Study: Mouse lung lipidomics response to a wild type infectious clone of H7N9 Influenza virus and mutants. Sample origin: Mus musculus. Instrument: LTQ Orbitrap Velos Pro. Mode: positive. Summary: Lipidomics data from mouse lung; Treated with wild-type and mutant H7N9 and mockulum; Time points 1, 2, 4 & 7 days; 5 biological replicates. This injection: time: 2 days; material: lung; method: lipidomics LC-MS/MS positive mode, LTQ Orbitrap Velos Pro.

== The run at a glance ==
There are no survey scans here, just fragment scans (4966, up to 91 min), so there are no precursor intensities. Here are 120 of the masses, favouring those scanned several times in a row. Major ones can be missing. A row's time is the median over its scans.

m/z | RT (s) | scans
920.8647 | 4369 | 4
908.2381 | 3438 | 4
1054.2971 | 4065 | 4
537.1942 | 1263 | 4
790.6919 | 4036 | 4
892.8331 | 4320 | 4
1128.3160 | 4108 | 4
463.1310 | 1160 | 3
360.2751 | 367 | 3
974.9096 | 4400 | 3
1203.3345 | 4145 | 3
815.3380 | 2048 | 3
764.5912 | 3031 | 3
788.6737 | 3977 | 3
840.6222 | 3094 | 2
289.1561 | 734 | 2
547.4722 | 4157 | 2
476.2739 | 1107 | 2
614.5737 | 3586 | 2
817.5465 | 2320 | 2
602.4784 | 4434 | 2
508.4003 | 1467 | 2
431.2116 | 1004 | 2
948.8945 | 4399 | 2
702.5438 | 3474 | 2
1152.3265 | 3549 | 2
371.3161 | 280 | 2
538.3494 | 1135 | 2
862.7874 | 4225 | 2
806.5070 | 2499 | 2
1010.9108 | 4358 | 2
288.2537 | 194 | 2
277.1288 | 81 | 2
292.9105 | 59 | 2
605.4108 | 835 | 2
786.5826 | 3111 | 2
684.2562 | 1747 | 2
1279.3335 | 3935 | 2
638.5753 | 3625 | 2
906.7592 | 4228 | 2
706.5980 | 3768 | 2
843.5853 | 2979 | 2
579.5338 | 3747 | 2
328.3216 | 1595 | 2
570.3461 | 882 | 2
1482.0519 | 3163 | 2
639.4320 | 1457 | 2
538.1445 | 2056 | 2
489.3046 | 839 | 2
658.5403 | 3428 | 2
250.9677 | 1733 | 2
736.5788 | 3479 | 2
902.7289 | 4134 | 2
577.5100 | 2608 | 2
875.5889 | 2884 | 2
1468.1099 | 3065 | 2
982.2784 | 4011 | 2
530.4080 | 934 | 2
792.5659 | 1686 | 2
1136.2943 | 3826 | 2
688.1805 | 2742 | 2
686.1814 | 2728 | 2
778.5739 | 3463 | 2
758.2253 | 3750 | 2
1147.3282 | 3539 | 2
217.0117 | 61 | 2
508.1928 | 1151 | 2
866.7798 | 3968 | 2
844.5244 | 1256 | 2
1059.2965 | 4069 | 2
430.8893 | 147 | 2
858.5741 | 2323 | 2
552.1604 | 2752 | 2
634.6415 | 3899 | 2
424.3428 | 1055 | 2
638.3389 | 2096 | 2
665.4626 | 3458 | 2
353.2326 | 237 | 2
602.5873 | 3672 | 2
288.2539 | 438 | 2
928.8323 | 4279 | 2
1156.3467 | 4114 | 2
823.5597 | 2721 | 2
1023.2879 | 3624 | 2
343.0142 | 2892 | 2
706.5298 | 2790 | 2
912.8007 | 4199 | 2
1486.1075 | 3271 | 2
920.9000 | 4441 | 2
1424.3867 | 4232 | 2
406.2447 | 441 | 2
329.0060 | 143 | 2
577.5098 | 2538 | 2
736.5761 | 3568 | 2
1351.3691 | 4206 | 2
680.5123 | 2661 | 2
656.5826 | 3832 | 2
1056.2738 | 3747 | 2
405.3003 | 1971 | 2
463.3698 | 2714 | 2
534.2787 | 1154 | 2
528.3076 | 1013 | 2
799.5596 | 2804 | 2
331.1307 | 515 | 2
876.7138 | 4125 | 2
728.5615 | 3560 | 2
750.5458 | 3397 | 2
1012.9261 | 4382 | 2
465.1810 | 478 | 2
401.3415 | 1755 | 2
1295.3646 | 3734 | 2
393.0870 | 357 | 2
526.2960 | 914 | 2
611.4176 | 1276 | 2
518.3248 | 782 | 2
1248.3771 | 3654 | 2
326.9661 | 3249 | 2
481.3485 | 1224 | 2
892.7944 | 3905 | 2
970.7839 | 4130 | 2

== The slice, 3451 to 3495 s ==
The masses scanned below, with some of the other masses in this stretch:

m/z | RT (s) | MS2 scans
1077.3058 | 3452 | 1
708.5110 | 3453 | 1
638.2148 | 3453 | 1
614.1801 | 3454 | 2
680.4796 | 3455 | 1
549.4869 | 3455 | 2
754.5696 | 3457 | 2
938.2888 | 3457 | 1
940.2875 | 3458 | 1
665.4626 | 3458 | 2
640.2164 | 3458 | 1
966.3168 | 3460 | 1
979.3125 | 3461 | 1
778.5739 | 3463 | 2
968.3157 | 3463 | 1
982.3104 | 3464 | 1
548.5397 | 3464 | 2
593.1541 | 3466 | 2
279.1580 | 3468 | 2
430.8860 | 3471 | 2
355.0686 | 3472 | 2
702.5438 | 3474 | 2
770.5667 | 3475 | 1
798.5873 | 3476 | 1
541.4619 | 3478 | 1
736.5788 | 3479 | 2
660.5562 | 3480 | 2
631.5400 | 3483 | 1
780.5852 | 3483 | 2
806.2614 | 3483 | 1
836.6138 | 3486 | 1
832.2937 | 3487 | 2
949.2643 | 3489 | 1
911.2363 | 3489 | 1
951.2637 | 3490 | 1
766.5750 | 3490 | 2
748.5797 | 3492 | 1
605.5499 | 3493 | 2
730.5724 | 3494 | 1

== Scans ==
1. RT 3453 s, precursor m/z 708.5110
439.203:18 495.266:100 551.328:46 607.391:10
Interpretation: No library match. Tentative formulas, best first: C44H71NO4P+ 0.12.

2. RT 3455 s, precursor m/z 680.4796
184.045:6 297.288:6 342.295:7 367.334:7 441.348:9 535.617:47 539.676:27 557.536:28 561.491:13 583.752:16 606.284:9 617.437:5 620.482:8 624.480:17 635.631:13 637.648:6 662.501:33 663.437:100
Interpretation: Tentative composition C42H67NO4P+. This ion alone may not settle the call. Much of the strong signal is not assigned to this ion.

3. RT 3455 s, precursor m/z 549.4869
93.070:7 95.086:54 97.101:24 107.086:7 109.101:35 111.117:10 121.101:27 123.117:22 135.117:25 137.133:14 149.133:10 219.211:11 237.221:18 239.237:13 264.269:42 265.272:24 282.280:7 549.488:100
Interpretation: Ion C35H65O4+, likely [M+H-H2O]+ of C35H66O5; structure open. This scan alone may not settle the call.
Annotated peaks:
93.070 = C7H9+
95.086 = C7H11+
97.101 = C7H13+
107.086 = C8H11+
109.101 = C8H13+
111.117 = C8H15+
121.101 = C9H13+
123.117 = C9H15+
135.117 = C10H15+
137.133 = C10H17+
149.133 = C11H17+
219.211 = C16H27+
237.221 = C16H29O+
239.237 = C16H31O+
549.488 = C35H65O4+ (precursor)

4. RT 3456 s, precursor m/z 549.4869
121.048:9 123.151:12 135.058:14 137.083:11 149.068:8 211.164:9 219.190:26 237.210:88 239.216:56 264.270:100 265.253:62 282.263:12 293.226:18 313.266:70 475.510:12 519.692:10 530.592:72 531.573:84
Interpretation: The ion is C35H65O4+. This scan alone may not settle the call. Much of the strong signal is not assigned to this ion.

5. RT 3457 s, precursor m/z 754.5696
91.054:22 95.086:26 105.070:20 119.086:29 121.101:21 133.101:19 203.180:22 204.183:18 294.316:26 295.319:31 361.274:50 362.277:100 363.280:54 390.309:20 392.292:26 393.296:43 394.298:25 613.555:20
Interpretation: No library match. No formula scored well. By mass alone: 133.101 C10H13+, 121.101 C9H13+, 119.086 C9H11+, 105.070 C8H9+, 95.086 C7H11+, 91.054 C7H7+. Possible markers: 91.054 (benzyl or tropylium).

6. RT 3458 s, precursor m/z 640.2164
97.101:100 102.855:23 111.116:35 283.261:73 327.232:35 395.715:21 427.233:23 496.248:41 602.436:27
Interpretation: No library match. No formula scored well. By mass alone: 111.116 C8H15+, 97.101 C7H13+.

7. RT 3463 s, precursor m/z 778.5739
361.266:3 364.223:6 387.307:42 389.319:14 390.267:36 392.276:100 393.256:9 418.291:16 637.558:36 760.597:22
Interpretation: Tentative composition C45H81NO7P+.

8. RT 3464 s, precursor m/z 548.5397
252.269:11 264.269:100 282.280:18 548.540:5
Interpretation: Cer 18:1;O2/18:0, C36H71NO3, [M+H-H2O]+; ceramide by its class-specific fragments.
Annotated peaks:
252.269 = C17H34N+
264.269 = C18H34N+
282.280 = C18H36NO+
548.540 = C36H70NO2+ (precursor)

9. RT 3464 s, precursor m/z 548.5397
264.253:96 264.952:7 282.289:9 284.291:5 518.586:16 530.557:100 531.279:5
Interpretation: The ion is C36H70NO2+. This scan alone may not settle the call. Much of the strong signal is not assigned to this ion.

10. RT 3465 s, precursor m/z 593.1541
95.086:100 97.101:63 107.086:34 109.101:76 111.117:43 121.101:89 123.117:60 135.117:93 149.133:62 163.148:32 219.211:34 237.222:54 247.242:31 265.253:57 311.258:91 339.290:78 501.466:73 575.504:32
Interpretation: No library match. No formula scored well. By mass alone: 163.148 C12H19+, 149.133 C11H17+, 135.117 C10H15+, 123.117 C9H15+, 121.101 C9H13+, 111.117 C8H15+, 109.101 C8H13+, 107.086 C8H11+, 97.101 C7H13+, 95.086 C7H11+.

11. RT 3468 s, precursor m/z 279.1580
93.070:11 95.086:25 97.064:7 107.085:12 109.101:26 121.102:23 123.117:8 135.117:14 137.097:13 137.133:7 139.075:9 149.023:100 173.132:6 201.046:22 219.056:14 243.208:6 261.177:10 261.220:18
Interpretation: Ion C16H23O4+, likely [M+H]+ of C16H22O4; structure open.
Annotated peaks:
93.070 = C7H9+
95.086 = C7H11+
97.064 = C6H9O+
107.085 = C8H11+
109.101 = C8H13+
121.102 = C9H13+
123.117 = C9H15+
135.117 = C10H15+
137.097 = C9H13O+
137.133 = C10H17+
139.075 = C8H11O2+
149.023 = C8H5O3+

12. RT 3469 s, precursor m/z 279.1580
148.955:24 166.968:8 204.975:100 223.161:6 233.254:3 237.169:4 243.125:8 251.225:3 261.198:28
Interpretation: The ion is C16H23O4+. This scan alone may not settle the call. Much of the strong signal is not assigned to this ion.

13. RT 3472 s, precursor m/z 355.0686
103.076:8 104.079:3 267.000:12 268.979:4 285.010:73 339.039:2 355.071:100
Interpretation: Likely siloxane background ion.

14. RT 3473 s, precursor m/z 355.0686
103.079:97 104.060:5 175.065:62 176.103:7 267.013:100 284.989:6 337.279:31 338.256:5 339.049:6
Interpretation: Likely siloxane background ion. This scan alone may not settle the call.

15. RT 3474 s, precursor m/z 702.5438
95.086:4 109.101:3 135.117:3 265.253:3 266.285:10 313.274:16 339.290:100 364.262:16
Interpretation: Ion C39H77NO7P+, likely [M+H]+ of C39H76NO7P; structure open. Likely class: Glycerophospholipids.
Annotated peaks:
95.086 = C7H11+
266.285 = C18H36N+
313.274 = C19H37O3+
339.290 = C21H39O3+
364.262 = C18H39NO4P+

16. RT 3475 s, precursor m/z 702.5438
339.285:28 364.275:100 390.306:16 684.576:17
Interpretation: The ion is C39H77NO7P+. This scan alone may not settle the call.

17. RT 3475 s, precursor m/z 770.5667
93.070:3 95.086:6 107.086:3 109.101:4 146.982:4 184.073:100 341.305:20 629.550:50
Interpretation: The ion is C43H81NO8P+. Likely class: Glycerophospholipids.
Annotated peaks:
95.086 = C7H11+
109.101 = C8H13+
184.073 = C5H15NO4P+
341.305 = C21H41O3+
629.550 = C41H73O4+

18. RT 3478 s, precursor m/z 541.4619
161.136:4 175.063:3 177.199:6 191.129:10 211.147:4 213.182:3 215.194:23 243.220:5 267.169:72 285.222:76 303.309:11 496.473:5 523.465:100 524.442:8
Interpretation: The ion is C36H61O3+. This scan alone may not settle the call. Much of the strong signal is not assigned to this ion.

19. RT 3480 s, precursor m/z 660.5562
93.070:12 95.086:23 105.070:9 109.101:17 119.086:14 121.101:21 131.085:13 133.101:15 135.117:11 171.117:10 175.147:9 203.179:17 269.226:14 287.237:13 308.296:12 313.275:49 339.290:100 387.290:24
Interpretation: Tentative composition C41H74NO5+.
Annotated peaks:
93.070 = C7H9+
95.086 = C7H11+
105.070 = C8H9+
109.101 = C8H13+
119.086 = C9H11+
121.101 = C9H13+
131.085 = C10H11+
133.101 = C10H13+
135.117 = C10H15+
171.117 = C13H15+
203.179 = C15H23+
269.226 = C20H29+
287.237 = C20H31O+
308.296 = C20H38NO+
313.275 = C19H37O3+
339.290 = C21H39O3+
387.290 = C25H39O3+

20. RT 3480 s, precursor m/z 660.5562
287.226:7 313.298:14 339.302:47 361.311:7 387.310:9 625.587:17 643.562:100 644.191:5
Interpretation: Tentative composition C41H74NO5+. This scan alone may not settle the call. Much of the strong signal is not assigned to this ion.

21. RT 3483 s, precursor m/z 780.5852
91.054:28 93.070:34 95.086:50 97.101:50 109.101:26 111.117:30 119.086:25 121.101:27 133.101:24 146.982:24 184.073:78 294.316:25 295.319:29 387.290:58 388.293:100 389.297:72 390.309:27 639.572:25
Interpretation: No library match. No formula scored well. By mass alone: 133.101 C10H13+, 121.101 C9H13+, 119.086 C9H11+, 111.117 C8H15+, 109.101 C8H13+, 97.101 C7H13+, 95.086 C7H11+, 93.070 C7H9+, 91.054 C7H7+. Possible markers: 91.054 (benzyl or tropylium).

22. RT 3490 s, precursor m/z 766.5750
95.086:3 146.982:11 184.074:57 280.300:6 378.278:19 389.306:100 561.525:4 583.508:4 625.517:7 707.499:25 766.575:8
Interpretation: The ion is C44H81NO7P+. Likely class: Glycerophospholipids.
Annotated peaks:
184.074 = C5H15NO4P+
280.300 = C19H38N+
378.278 = C19H41NO4P+
389.306 = C25H41O3+
625.517 = C34H74O7P+
707.499 = C41H72O7P+
766.575 = C44H81NO7P+ (precursor)

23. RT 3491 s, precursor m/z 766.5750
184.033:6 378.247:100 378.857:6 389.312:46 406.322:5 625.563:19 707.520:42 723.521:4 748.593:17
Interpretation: Tentative composition C44H81NO7P+.

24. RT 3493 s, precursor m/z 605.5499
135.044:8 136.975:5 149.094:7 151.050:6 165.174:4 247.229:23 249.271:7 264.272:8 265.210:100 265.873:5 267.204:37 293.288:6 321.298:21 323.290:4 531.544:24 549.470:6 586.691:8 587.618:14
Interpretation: The ion is C39H73O4+. This scan alone may not settle the call.

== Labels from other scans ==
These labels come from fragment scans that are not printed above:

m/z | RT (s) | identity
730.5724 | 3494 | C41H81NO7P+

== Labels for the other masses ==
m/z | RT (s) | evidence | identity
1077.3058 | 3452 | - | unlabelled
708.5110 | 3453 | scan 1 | unlabelled
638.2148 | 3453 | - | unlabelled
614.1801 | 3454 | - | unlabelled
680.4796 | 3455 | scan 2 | tentatively C42H67NO4P+ (the spectrum may be mixed)
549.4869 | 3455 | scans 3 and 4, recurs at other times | probably C35H66O5 [M+H-H2O]+ (perhaps background, or a peak's tail)
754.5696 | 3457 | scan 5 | unlabelled
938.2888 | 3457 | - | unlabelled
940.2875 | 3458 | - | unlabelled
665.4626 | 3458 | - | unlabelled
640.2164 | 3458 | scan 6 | unlabelled
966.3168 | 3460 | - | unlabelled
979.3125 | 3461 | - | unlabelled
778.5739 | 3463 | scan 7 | tentatively C45H81NO7P+
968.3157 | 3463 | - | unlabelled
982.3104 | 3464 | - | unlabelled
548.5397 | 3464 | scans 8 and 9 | Cer 18:1;O2/18:0, C36H71NO3 [M+H-H2O]+
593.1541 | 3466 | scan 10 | unlabelled
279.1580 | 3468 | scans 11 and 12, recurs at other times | probably C16H22O4 [M+H]+ (perhaps background, or a peak's tail)
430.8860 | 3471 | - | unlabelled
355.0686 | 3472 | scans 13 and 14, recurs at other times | probably a siloxane background ion (perhaps background, or a peak's tail)
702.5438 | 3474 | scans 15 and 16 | probably C39H76NO7P [M+H]+
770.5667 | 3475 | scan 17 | C43H81NO8P+
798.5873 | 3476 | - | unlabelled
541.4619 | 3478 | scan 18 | probably C36H61O3+ (the spectrum may be mixed)
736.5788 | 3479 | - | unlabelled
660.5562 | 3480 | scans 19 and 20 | tentatively C41H74NO5+
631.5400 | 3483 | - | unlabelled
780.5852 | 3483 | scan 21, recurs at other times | unlabelled (perhaps background, or a peak's tail)
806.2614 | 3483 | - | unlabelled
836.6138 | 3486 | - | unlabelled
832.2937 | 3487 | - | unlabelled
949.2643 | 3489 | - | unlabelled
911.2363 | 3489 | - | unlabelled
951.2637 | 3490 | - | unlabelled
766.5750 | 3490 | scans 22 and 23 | C44H81NO7P+
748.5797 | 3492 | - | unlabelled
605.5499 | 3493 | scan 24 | probably C39H73O4+